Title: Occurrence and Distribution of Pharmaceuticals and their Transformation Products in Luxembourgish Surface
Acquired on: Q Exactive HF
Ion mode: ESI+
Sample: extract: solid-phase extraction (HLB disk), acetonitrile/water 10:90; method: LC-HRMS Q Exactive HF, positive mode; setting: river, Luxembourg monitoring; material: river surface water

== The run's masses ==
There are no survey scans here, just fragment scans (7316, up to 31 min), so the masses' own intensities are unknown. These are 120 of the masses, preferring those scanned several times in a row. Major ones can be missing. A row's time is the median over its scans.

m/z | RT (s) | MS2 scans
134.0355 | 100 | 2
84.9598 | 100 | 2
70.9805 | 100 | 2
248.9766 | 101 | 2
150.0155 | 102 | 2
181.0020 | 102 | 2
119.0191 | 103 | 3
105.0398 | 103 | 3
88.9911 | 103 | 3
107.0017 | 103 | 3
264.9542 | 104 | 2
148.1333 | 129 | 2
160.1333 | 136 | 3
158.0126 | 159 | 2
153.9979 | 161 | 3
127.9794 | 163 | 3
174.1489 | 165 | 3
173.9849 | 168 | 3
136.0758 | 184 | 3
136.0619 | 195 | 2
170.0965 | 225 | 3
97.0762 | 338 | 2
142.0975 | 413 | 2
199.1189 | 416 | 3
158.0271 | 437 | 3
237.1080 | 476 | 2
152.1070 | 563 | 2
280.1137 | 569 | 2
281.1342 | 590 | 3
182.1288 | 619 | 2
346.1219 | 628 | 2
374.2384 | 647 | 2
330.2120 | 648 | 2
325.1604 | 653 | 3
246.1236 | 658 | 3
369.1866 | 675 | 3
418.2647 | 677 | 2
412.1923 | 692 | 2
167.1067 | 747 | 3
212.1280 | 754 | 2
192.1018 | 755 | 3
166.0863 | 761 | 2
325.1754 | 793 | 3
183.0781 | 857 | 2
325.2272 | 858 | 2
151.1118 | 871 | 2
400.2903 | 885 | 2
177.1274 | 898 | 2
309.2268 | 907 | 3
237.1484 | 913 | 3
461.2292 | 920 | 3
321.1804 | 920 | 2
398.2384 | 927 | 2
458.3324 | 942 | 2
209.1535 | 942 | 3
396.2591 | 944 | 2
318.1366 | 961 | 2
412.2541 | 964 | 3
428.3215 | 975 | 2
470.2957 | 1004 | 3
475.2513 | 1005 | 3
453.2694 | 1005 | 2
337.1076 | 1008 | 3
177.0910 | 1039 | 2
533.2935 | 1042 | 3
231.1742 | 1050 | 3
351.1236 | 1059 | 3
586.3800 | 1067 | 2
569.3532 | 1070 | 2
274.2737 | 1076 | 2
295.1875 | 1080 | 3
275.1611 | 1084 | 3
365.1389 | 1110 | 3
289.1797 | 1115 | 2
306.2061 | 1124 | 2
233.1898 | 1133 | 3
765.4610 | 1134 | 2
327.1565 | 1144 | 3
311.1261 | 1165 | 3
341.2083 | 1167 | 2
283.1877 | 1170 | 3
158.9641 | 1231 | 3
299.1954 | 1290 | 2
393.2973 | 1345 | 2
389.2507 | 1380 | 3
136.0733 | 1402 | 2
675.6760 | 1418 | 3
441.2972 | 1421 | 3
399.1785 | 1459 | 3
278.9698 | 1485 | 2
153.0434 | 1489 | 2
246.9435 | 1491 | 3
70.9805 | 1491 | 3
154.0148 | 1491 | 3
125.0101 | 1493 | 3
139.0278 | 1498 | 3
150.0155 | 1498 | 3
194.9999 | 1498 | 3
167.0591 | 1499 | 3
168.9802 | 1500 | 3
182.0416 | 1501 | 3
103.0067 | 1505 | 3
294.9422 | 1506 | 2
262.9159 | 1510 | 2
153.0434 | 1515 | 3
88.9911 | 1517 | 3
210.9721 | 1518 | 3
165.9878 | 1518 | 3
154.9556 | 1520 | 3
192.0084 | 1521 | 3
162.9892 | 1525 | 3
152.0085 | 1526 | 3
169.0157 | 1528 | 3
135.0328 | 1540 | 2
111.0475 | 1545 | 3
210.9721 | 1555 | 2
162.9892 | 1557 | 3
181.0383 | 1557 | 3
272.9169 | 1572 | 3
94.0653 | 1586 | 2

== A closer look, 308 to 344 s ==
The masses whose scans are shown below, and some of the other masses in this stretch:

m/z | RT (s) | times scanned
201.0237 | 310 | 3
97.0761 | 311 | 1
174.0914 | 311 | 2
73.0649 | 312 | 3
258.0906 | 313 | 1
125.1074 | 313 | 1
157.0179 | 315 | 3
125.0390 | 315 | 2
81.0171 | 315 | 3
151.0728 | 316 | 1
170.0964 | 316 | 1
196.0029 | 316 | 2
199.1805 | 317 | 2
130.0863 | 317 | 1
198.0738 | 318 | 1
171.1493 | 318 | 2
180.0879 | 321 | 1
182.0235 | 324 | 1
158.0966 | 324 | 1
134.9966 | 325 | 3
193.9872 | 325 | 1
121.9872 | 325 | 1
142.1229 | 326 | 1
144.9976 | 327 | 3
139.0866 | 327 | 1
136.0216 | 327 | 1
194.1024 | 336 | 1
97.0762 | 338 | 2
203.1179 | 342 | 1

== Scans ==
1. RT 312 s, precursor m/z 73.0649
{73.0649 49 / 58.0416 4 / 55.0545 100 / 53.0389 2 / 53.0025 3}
Likely formula C4H8O ([M+H]+, ion C4H9O+). Class: Organooxygen compounds.
Annotated peaks: m/z 55.0545 C4H7+ (H2O lost); m/z 73.0649 C4H9O+ precursor
Ranked candidates for C4H8O [M+H]+: Butanone, CCC(C)=O: 0.47; 2-methylpropanal, CC(C)C=O: 0.11; not listed: 0.42

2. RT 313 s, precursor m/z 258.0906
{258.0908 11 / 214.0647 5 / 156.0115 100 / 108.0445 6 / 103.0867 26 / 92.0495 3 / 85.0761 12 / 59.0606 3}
Likely formula C10H15N3O3S ([M+H]+, ion C10H16N3O3S+).
Annotated peaks: m/z 85.0761 C4H9N2+; m/z 103.0867 C4H11N2O+; m/z 108.0445 C6H6NO+; m/z 156.0115 C6H6NO2S+; m/z 214.0647 C8H12N3O2S+ (C2H4O lost); m/z 258.0908 C10H16N3O3S+ precursor

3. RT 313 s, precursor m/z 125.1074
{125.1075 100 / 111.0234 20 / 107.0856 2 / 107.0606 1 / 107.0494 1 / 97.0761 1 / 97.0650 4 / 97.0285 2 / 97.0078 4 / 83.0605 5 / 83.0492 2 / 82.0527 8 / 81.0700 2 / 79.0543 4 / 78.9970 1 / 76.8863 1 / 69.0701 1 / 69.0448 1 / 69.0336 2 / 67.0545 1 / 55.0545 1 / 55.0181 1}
Ion formula probably C7H13N2+.

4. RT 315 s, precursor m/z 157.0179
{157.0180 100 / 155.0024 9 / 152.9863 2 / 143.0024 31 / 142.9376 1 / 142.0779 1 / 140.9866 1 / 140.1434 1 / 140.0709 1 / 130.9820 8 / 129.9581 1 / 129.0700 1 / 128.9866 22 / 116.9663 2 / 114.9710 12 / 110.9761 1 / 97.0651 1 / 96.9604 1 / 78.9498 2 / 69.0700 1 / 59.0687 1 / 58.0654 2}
Losses from the precursor: C2H4 to 128.9866, C3H6 to 114.9710.

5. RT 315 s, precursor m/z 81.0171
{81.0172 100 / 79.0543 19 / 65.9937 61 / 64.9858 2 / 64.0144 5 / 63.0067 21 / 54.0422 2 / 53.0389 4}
Losses from the precursor: H2O to 63.0067.

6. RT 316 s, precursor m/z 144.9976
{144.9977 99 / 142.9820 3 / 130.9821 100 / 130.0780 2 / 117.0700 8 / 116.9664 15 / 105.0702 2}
Reads as inorganic or metal-containing ion.

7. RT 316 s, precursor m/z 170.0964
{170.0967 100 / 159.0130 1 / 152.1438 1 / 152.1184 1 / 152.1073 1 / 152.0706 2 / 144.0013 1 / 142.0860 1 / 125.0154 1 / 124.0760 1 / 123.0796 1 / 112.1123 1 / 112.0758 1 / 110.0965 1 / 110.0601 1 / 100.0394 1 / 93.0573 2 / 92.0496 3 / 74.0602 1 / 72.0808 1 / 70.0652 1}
Composition C12H12N+; not identified further.

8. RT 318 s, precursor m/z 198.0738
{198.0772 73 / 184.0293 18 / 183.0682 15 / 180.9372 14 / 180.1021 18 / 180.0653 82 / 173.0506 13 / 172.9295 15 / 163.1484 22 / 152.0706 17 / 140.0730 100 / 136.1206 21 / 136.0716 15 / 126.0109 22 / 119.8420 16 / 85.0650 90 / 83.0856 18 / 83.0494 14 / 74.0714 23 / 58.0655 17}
Composition C7H13NNaO4+; not identified further. Another ion of the same compound would help confirm this.

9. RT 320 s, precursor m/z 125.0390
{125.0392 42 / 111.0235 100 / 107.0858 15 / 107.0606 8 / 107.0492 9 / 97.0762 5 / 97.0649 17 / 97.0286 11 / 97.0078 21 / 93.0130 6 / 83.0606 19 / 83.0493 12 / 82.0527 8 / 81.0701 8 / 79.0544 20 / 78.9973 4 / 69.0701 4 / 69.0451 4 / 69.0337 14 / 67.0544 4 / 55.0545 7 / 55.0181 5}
Losses from the precursor: C2H4 to 97.0078.

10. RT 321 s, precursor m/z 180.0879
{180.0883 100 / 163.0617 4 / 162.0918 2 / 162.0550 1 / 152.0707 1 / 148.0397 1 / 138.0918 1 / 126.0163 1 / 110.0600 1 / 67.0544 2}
Likely formula C7H9N5O ([M+H]+, ion C7H10N5O+).
Annotated peaks: m/z 163.0617 C7H7N4O+ (NH3 lost); m/z 180.0883 C7H10N5O+ precursor
Ranked candidates for C7H9N5O [M+H]+: 7-deaza-7-aminomethyl-guanine, NCc1c[nH]c2[nH]c(N)nc(=O)c12: 0.49; 1,3-Dimethylisoguanine, Cn1c2ncnc-2c(N)n(C)c1=O: 0.04; NCc1c[nH]c2c(=O)[nH]c(N)nc12: 0.04; not listed: 0.43

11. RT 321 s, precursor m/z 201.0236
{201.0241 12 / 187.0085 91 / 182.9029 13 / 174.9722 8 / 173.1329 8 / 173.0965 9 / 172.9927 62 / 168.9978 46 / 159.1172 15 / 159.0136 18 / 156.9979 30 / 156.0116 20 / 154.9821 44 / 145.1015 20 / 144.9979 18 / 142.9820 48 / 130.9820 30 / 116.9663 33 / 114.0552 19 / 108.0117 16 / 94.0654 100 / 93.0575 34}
Losses from the precursor: C2H4 to 172.9927, CH4O to 168.9978, C2H2O to 159.0136, C2H6O to 154.9821.

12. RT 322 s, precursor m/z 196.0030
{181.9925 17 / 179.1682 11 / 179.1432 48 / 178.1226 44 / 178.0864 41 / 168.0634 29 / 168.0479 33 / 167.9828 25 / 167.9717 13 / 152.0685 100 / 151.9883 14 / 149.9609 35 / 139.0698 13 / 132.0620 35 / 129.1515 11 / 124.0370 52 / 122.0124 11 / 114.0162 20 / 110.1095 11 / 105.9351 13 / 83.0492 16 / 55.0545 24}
Reads as iron adduct ion (FeC4H12O5+). A better scan would help confirm this.

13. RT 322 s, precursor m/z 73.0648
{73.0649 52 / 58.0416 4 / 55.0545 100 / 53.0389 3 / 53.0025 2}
Likely formula C4H8O ([M+H]+, ion C4H9O+). Class: Organooxygen compounds.
Annotated peaks: m/z 55.0545 C4H7+ (H2O lost); m/z 73.0649 C4H9O+ precursor
Ranked candidates for C4H8O [M+H]+: Butanone, CCC(C)=O: 0.47; 2-methylpropanal, CC(C)C=O: 0.11; not listed: 0.42

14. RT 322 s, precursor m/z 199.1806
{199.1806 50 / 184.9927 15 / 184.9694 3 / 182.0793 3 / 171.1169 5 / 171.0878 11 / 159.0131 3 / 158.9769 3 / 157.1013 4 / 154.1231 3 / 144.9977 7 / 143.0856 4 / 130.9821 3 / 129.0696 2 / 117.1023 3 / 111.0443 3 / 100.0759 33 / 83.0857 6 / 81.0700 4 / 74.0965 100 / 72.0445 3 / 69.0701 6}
Tentatively 3-cyclohexyl-1,1-diethylurea, CCN(CC)C(=O)NC1CCCCC1 or a related isomer (C11H22N2O, [M+H]+). Class: Organic carbonic acids and derivatives.
Annotated peaks: m/z 69.0701 C5H9+; m/z 74.0965 C4H12N+; m/z 81.0700 C6H9+; m/z 83.0857 C6H11+; m/z 100.0759 C5H10NO+ (C6H13N lost); m/z 199.1806 C11H23N2O+ precursor
Ranked candidates for C11H22N2O [M+H]+: 3-cyclohexyl-1,1-diethylurea, CCN(CC)C(=O)NC1CCCCC1: 0.27; not listed: 0.73

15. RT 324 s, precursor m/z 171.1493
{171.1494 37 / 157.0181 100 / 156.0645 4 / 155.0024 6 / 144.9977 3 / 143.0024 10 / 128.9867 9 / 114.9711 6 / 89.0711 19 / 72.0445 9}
Ion formula probably C9H19N2O+. Much of the strong signal is not assigned to this ion.

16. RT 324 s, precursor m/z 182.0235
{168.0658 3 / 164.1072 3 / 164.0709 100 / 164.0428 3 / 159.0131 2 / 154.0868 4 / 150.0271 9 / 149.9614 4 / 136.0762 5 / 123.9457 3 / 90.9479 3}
Reads as iron adduct ion (FeC4H14O4+). A better scan would help confirm this.

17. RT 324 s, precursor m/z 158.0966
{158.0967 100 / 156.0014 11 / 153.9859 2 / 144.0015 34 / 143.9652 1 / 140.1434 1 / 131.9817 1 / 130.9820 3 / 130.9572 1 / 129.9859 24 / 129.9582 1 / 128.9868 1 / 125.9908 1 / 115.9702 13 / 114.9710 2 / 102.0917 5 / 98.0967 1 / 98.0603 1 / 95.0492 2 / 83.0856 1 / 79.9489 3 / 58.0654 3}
No annotation.

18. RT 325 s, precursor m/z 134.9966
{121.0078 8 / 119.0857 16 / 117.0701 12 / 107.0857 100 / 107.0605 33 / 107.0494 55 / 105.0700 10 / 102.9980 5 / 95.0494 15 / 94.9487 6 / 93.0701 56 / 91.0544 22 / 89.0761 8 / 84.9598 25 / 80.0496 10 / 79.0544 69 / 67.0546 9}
No annotation.

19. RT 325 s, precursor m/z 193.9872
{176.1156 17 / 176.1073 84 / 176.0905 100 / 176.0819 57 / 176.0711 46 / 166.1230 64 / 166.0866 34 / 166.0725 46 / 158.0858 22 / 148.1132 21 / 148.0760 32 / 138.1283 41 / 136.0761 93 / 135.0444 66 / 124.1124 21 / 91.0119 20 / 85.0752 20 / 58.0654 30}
No annotation.

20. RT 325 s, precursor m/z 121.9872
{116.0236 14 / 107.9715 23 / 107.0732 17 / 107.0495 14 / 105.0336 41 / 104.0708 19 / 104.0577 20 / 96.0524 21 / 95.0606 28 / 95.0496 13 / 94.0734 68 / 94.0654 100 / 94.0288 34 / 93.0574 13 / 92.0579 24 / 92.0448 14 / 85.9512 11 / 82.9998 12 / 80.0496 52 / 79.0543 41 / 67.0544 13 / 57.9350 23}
Not annotated.

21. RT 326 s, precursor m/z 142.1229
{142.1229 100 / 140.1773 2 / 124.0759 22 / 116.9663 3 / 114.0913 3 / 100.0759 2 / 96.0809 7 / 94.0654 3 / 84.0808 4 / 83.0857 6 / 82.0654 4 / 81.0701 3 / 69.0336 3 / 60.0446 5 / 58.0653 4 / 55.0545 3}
Ion formula probably C8H16NO+.
Annotated peaks: m/z 55.0545 C4H7+ (C4H9NO lost); m/z 58.0653 C3H8N+ (C5H8O lost); m/z 60.0446 C2H6NO+ (C6H10 lost); m/z 69.0336 C4H5O+ (C4H11N lost); m/z 81.0701 C6H9+ (C2H7NO lost); m/z 82.0654 C5H8N+ (C3H8O lost); m/z 83.0857 C6H11+ (C2H5NO lost); m/z 84.0808 C5H10N+ (C3H6O lost); m/z 94.0654 C6H8N+; m/z 96.0809 C6H10N+ (C2H6O lost); m/z 100.0759 C5H10NO+ (C3H6 lost); m/z 114.0913 C6H12NO+ (C2H4 lost); m/z 142.1229 C8H16NO+ precursor

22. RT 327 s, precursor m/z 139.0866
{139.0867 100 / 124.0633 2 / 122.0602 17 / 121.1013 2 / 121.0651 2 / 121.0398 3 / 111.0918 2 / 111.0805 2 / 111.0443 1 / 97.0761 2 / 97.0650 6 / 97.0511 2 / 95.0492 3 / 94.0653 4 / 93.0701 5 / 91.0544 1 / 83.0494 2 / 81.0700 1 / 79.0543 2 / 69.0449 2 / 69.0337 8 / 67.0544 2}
Likely formula C7H10N2O ([M+H]+, ion C7H11N2O+).
Annotated peaks: m/z 67.0544 C5H7+ (C2H4N2O lost); m/z 69.0337 C4H5O+ (C3H6N2 lost); m/z 69.0449 C3H5N2+ (C4H6O lost); m/z 79.0543 C6H7+ (CH4N2O lost); m/z 81.0700 C6H9+ (CH2N2O lost); m/z 83.0494 C5H7O+ (C2H4N2 lost); m/z 94.0653 C6H8N+ (CH3NO lost); m/z 95.0492 C6H7O+ (CH4N2 lost); m/z 97.0650 C6H9O+ (CH2N2 lost); m/z 97.0761 C5H9N2+ (C2H2O lost); m/z 111.0918 C6H11N2+ (CO lost); m/z 122.0602 C7H8NO+ (NH3 lost); m/z 139.0867 C7H11N2O+ precursor

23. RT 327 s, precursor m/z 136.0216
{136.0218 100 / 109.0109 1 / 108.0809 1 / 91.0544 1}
Composition C7H6NS+; not identified further.

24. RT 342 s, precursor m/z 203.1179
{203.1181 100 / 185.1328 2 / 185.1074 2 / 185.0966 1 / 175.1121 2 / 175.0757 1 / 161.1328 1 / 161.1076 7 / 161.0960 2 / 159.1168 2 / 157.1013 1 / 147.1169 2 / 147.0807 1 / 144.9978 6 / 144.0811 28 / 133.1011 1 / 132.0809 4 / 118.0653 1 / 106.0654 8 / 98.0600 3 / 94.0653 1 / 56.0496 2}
Composition C12H15N2O+; not identified further.
Annotated peaks: m/z 56.0496 C3H6N+; m/z 98.0600 C5H8NO+; m/z 106.0654 C7H8N+ (C5H7NO lost); m/z 118.0653 C8H8N+ (C4H7NO lost); m/z 132.0809 C9H10N+ (C3H5NO lost); m/z 133.1011 C10H13+ (C2H2N2O lost); m/z 144.0811 C10H10N+ (C2H5NO lost); m/z 147.1169 C11H15+ (CN2O lost); m/z 161.0960 C11H13O+ (CH2N2 lost); m/z 161.1076 C10H13N2+ (C2H2O lost); m/z 185.1074 C12H13N2+ (H2O lost); m/z 203.1181 C12H15N2O+ precursor

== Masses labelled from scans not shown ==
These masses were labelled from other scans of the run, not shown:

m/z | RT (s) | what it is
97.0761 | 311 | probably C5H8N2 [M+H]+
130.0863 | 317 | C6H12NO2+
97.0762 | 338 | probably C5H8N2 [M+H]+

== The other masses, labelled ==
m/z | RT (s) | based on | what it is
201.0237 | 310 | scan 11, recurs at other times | unlabelled (perhaps background, or a peak's tail)
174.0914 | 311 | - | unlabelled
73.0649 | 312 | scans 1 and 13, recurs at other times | probably C4H8O [M+H]+ (perhaps background, or a peak's tail)
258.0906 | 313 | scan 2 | probably C10H15N3O3S [M+H]+
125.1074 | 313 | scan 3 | tentatively C7H13N2+
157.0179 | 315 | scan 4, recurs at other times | unlabelled (perhaps background, or a peak's tail)
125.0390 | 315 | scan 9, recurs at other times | unlabelled (perhaps background, or a peak's tail)
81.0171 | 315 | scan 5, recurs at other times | unlabelled (perhaps background, or a peak's tail)
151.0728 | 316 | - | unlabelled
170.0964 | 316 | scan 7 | probably C12H12N+
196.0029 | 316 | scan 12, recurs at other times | probably an iron adduct ion (perhaps background, or a peak's tail)
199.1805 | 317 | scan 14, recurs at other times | tentatively 3-cyclohexyl-1,1-diethylurea or an isomer, C11H22N2O [M+H]+ (perhaps background, or a peak's tail)
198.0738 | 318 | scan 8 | probably C7H13NNaO4+
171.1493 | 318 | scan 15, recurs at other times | tentatively C9H19N2O+ (the spectrum may be mixed) (perhaps background, or a peak's tail)
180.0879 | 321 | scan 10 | probably C7H9N5O [M+H]+
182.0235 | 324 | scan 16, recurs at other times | probably an iron adduct ion (perhaps background, or a peak's tail)
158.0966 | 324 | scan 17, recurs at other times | unlabelled (perhaps background, or a peak's tail)
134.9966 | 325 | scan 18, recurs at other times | unlabelled (perhaps background, or a peak's tail)
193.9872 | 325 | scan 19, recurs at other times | unlabelled (perhaps background, or a peak's tail)
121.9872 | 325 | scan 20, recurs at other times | unlabelled (perhaps background, or a peak's tail)
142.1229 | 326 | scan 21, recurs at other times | tentatively C8H16NO+ (perhaps background, or a peak's tail)
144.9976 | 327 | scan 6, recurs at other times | probably an inorganic or metal-containing ion (perhaps background, or a peak's tail)
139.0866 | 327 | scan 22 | probably C7H10N2O [M+H]+
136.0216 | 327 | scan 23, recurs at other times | probably C7H6NS+ (perhaps background, or a peak's tail)
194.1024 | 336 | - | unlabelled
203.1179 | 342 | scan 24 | C12H15N2O+